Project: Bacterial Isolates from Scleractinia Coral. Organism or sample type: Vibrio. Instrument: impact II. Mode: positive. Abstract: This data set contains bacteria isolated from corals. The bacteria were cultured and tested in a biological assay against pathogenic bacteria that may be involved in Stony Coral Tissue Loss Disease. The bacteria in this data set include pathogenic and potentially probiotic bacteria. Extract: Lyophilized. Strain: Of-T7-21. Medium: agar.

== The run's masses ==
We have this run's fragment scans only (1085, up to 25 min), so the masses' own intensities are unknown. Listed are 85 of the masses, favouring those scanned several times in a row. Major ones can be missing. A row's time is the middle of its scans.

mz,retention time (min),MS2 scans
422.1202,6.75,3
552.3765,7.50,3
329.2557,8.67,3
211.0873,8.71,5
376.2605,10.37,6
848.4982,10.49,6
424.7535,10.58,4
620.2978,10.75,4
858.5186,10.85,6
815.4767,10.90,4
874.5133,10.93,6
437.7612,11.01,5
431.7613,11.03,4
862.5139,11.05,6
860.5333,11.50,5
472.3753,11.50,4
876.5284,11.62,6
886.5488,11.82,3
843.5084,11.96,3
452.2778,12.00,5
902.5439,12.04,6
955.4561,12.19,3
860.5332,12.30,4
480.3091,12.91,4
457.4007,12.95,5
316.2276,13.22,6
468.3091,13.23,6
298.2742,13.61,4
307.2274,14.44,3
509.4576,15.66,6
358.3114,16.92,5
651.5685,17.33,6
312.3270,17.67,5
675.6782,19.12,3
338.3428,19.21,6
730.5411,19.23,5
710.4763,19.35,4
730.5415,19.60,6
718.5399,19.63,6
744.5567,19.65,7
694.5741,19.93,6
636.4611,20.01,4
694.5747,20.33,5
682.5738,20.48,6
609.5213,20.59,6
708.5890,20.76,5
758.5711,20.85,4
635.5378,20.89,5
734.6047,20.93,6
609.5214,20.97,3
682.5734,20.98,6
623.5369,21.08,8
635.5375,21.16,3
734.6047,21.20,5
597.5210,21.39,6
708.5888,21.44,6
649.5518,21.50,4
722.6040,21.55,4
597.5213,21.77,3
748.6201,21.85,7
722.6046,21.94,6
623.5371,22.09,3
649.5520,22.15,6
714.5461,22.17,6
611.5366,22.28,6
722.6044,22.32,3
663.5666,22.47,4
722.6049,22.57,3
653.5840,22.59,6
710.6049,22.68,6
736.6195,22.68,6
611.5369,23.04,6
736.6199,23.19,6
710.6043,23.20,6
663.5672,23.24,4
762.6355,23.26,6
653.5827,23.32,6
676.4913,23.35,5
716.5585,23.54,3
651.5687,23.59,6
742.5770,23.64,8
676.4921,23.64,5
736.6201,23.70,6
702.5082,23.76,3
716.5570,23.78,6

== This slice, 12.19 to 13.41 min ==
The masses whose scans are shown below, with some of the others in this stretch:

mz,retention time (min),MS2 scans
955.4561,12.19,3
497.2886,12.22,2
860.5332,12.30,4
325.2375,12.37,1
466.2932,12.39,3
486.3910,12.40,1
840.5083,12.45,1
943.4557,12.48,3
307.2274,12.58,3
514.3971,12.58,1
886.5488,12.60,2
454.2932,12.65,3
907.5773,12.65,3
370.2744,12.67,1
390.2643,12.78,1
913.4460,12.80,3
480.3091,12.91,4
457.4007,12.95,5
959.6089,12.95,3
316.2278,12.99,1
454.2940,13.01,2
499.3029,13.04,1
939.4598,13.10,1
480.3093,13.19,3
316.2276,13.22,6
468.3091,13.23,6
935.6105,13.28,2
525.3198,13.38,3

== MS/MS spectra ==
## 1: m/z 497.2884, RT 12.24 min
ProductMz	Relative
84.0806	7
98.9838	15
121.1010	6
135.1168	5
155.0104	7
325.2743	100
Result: C23H46O9P+; most likely C23H45O9P as [M+H]+. No structure assigned. Likely class: Glycerophospholipids.
Assigned peaks: 98.9838 H4O4P+; 121.1010 C9H13+; 135.1168 C10H15+; 155.0104 C3H8O5P+; 325.2743 C20H37O3+

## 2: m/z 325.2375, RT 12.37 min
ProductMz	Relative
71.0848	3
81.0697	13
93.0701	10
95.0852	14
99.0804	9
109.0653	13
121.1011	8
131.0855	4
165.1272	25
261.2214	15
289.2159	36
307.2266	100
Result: C19H33O4+; most likely C19H32O4 as [M+H]+. No structure assigned.
Assigned peaks: 81.0697 C6H9+; 93.0701 C7H9+; 95.0852 C7H11+; 99.0804 C6H11O+; 109.0653 C7H9O+; 121.1011 C9H13+; 165.1272 C11H17O+; 261.2214 C18H29O+ loss of CH2O2 + H2O; 289.2159 C19H29O2+ loss of 2 H2O; 307.2266 C19H31O3+ loss of H2O

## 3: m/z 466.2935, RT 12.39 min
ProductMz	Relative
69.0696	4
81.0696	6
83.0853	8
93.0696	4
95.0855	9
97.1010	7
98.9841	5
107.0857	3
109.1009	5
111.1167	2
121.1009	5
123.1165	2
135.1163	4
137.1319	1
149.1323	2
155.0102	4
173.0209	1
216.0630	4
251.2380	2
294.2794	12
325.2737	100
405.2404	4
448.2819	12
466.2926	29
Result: Lipid: LPE 17:1 (C22H44NO7P, [M+H]+).
Assigned peaks: 69.0696 C5H9+; 81.0696 C6H9+; 83.0853 C6H11+; 95.0855 C7H11+; 97.1010 C7H13+; 98.9841 H4O4P+; 109.1009 C8H13+; 121.1009 C9H13+; 135.1163 C10H15+; 216.0630 C5H15NO6P+; 294.2794 C19H36NO+; 325.2737 C20H37O3+; 405.2404 C20H38O6P+ loss of C2H7NO; 448.2819 C22H43NO6P+ loss of H2O; 466.2926 C22H45NO7P+ precursor

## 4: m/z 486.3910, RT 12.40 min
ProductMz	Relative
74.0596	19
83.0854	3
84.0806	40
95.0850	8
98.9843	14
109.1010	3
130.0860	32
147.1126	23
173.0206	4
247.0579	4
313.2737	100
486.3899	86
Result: C26H52N3O5+; most likely C26H51N3O5 as [M+H]+. No structure assigned. Likely class: Carboxylic acids and derivatives.
Assigned peaks: 74.0596 C3H8NO+; 84.0806 C5H10N+; 95.0850 C7H11+; 130.0860 C6H12NO2+; 147.1126 C6H15N2O2+; 313.2737 C19H37O3+; 486.3899 C26H52N3O5+ precursor
Chance of each structure for C26H51N3O5 [M+H]+: CCCCCCCCCCCCCCCC(=O)NC(CCCCN)C(=O)NC(C(=O)O)C(C)O: 0.17; CCCCCCCCCCCCCCCC(=O)NC(C(=O)NC(CCCCN)C(=O)O)C(C)O (in silico): 0.07; CCCCCCCCCCCCCCCC(=O)OC(C)C(N)C(=O)NC(CCCCN)C(=O)O (in silico): 0.05; none of these: 0.71

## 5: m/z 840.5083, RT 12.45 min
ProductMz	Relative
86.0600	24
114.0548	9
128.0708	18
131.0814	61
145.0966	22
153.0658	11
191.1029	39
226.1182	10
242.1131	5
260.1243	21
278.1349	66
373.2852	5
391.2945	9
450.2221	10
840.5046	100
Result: Small ions: 153.0658 C7H9N2O2+, 145.0966 C6H13N2O2+, 131.0814 C5H11N2O2+, 128.0708 C6H10NO2+, 114.0548 C5H8NO2+, 86.0600 C4H8NO+.

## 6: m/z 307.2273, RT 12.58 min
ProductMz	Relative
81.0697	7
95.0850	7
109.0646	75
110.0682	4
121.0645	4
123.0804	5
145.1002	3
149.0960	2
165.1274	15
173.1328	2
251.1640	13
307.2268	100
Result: Ion formula C19H31O3+; adduct and structure open.
Assigned peaks: 81.0697 C6H9+; 95.0850 C7H11+; 109.0646 C7H9O+; 121.0645 C8H9O+; 123.0804 C8H11O+; 165.1274 C11H17O+; 251.1640 C15H23O3+ loss of C4H8; 307.2268 C19H31O3+ precursor

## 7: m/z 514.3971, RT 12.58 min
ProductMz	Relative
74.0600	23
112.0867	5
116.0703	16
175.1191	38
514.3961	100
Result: Ion formula C26H52N5O5+; adduct and structure open.
Assigned peaks: 74.0600 C3H8NO+; 112.0867 C5H10N3+; 116.0703 C5H10NO2+; 175.1191 C6H15N4O2+; 514.3961 C26H52N5O5+ precursor

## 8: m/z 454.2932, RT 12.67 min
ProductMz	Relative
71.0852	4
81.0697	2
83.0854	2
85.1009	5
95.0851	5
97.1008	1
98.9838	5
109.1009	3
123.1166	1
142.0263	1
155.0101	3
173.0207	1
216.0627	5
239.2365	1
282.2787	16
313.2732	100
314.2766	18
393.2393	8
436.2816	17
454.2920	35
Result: Fragments are those of a lysophosphatidylethanolamine. Mass fits LPE 16:0, C21H44NO7P, as [M+H]+. The spectrum gives chain length, not branching or attachment site.
Assigned peaks: 85.1009 C6H13+; 95.0851 C7H11+; 98.9838 H4O4P+; 216.0627 C5H15NO6P+; 282.2787 C18H36NO+; 313.2732 C19H37O3+; 393.2393 C19H38O6P+ loss of C2H7NO; 436.2816 C21H43NO6P+ loss of H2O; 454.2920 C21H45NO7P+ precursor

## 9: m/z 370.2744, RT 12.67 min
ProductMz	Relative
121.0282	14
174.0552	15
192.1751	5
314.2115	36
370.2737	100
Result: Ion formula C24H36NO2+; adduct and structure open.
Assigned peaks: 121.0282 C7H5O2+; 174.0552 C10H8NO2+; 192.1751 C13H22N+; 314.2115 C20H28NO2+ loss of C4H8; 370.2737 C24H36NO2+ precursor

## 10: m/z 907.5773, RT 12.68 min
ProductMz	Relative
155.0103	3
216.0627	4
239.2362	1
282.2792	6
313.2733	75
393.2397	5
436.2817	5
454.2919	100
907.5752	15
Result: Elutes with scan 8, and together they fit one molecule, C21H44NO7P, as [M+H]+ there and [2M+H]+ here. The ion is then C42H89N2O14P2+.
Assigned peaks: 216.0627 C5H15NO6P+; 282.2792 C18H36NO+; 313.2733 C19H37O3+; 393.2397 C19H38O6P+; 436.2817 C21H43NO6P+; 454.2919 C21H45NO7P+; 907.5752 C42H89N2O14P2+ precursor

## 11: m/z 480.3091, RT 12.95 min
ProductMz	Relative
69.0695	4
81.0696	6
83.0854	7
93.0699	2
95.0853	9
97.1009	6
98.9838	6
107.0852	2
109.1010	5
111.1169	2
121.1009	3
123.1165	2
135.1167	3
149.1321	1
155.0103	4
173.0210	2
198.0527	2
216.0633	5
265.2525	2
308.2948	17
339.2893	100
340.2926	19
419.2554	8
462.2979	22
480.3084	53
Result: Lipid: LPE 18:1 (C23H46NO7P, [M+H]+).
Assigned peaks: 81.0696 C6H9+; 83.0854 C6H11+; 95.0853 C7H11+; 97.1009 C7H13+; 98.9838 H4O4P+; 109.1010 C8H13+; 216.0633 C5H15NO6P+; 308.2948 C20H38NO+; 339.2893 C21H39O3+; 419.2554 C21H40O6P+ loss of C2H7NO; 462.2979 C23H45NO6P+ loss of H2O; 480.3084 C23H47NO7P+ precursor

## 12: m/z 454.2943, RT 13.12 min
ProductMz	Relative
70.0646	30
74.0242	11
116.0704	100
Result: Best ion formula, uncertain: C21H45NO7P+. A better scan would help confirm this.
Assigned peaks: 70.0646 C4H8N+; 74.0242 C2H4NO2+; 116.0704 C5H10NO2+

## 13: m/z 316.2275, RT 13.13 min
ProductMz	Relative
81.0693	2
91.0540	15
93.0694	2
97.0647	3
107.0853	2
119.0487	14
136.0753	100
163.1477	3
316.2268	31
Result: Ion formula C20H30NO2+; adduct and structure open.
Assigned peaks: 91.0540 C7H7+; 119.0487 C8H7O+; 136.0753 C8H10NO+; 316.2268 C20H30NO2+ precursor

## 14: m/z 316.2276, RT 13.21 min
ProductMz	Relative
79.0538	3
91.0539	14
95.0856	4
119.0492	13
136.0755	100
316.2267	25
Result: Ion formula C20H30NO2+; adduct and structure open.
Assigned peaks: 91.0539 C7H7+; 119.0492 C8H7O+; 136.0755 C8H10NO+; 316.2267 C20H30NO2+ precursor

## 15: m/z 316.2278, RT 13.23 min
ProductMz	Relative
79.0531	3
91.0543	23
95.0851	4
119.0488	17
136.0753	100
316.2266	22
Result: Ion formula C20H30NO2+; adduct and structure open.
Assigned peaks: 91.0543 C7H7+; 119.0488 C8H7O+; 136.0753 C8H10NO+; 316.2266 C20H30NO2+ precursor

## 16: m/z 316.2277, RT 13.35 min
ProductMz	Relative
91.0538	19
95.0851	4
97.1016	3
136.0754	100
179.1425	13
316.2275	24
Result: C20H30NO2+; most likely C20H29NO2 as [M+H]+. No structure assigned.
Assigned peaks: 91.0538 C7H7+; 95.0851 C7H11+; 136.0754 C8H10NO+; 179.1425 C12H19O+; 316.2275 C20H30NO2+ precursor

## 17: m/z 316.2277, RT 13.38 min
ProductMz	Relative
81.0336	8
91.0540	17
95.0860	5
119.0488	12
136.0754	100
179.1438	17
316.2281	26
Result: Ion formula C20H30NO2+; adduct and structure open.
Assigned peaks: 81.0336 C5H5O+; 91.0540 C7H7+; 95.0860 C7H11+; 119.0488 C8H7O+; 136.0754 C8H10NO+; 179.1438 C12H19O+; 316.2281 C20H30NO2+ precursor

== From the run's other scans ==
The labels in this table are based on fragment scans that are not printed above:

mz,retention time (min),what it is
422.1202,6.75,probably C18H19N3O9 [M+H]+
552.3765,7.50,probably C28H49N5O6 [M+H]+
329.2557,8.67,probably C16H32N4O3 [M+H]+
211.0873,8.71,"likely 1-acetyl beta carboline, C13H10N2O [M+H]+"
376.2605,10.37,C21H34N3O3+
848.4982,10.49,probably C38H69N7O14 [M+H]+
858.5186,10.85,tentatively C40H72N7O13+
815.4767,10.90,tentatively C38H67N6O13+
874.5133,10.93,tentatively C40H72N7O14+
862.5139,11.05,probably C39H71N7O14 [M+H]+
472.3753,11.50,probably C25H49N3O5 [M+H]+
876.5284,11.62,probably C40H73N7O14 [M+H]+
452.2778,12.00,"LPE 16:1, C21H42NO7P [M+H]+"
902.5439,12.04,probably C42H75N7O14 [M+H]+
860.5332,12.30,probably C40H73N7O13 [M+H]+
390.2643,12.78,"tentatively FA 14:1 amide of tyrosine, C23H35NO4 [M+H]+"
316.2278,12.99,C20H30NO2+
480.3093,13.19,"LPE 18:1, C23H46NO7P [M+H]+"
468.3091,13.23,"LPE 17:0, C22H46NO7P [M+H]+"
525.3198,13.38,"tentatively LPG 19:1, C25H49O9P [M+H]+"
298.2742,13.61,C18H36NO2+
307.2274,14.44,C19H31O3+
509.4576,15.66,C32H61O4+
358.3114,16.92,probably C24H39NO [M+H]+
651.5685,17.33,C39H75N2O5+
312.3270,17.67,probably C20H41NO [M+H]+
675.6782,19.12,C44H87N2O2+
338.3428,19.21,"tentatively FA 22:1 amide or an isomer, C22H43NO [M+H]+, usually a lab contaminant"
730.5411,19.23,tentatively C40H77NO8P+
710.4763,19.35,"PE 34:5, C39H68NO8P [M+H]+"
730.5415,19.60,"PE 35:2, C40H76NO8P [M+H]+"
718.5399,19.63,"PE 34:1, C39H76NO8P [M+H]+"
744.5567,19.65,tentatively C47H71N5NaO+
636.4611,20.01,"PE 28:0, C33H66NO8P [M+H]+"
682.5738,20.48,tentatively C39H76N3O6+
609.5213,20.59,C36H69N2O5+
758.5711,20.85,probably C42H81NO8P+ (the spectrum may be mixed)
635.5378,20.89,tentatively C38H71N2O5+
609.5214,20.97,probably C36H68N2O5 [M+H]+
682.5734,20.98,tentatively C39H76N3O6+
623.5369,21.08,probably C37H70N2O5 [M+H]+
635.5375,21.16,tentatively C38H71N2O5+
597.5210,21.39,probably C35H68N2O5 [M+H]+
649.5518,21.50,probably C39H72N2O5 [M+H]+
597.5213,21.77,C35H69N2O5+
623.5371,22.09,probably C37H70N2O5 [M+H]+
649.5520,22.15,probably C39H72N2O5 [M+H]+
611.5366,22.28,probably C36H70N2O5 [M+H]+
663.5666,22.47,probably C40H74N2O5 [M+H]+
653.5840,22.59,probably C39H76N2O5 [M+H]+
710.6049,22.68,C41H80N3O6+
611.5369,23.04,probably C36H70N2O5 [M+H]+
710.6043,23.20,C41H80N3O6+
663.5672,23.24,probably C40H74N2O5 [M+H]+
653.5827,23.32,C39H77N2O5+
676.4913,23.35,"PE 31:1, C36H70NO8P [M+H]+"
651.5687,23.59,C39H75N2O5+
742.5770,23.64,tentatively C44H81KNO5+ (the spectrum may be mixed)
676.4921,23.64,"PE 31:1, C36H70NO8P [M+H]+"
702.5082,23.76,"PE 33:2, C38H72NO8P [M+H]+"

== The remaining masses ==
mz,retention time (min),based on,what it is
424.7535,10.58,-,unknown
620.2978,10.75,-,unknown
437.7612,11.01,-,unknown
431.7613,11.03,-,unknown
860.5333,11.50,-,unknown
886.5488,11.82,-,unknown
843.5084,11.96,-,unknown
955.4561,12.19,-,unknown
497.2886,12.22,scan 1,probably C23H45O9P [M+H]+
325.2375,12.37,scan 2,probably C19H32O4 [M+H]+
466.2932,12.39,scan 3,"LPE 17:1, C22H44NO7P [M+H]+"
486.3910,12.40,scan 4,probably C26H51N3O5 [M+H]+
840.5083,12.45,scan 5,unknown
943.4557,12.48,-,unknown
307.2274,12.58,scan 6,C19H31O3+
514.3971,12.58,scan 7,C26H52N5O5+
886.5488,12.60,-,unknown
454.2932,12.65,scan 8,"LPE 16:0, C21H44NO7P [M+H]+"
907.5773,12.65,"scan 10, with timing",probably [2M+H]+ of the molecule that gives 454.2932 (LPE 16:0)
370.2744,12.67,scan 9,C24H36NO2+
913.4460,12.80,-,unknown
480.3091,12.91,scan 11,"LPE 18:1, C23H46NO7P [M+H]+"
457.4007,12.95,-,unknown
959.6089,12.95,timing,probably [2M+H]+ of the molecule that gives 480.3091 (LPE 18:1)
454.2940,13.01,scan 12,tentatively C21H45NO7P+
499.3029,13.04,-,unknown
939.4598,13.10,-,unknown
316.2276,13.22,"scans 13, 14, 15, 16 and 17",probably C20H29NO2 [M+H]+
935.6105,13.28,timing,probably [2M+H]+ of the molecule that gives 468.3091 (LPE 17:0)
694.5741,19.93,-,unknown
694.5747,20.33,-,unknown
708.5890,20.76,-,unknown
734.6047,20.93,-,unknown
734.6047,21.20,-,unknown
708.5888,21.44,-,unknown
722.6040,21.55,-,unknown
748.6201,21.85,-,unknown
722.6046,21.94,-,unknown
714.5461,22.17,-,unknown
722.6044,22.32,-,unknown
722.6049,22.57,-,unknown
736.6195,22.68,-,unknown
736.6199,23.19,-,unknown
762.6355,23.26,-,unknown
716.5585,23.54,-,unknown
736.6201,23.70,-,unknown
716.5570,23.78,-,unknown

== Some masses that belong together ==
- At 12.65 min, 2 masses probably come from one molecule, LPE 16:0 (C21H44NO7P): 454.2932 [M+H]+ and 907.5773 [2M+H]+.
- At 12.91 min, 2 masses probably come from one molecule, LPE 18:1 (C23H46NO7P): 480.3091 [M+H]+ and 959.6089 [2M+H]+.
- At 13.23 min, 2 masses probably come from one molecule, LPE 17:0 (C22H46NO7P): 468.3091 [M+H]+ and 935.6105 [2M+H]+.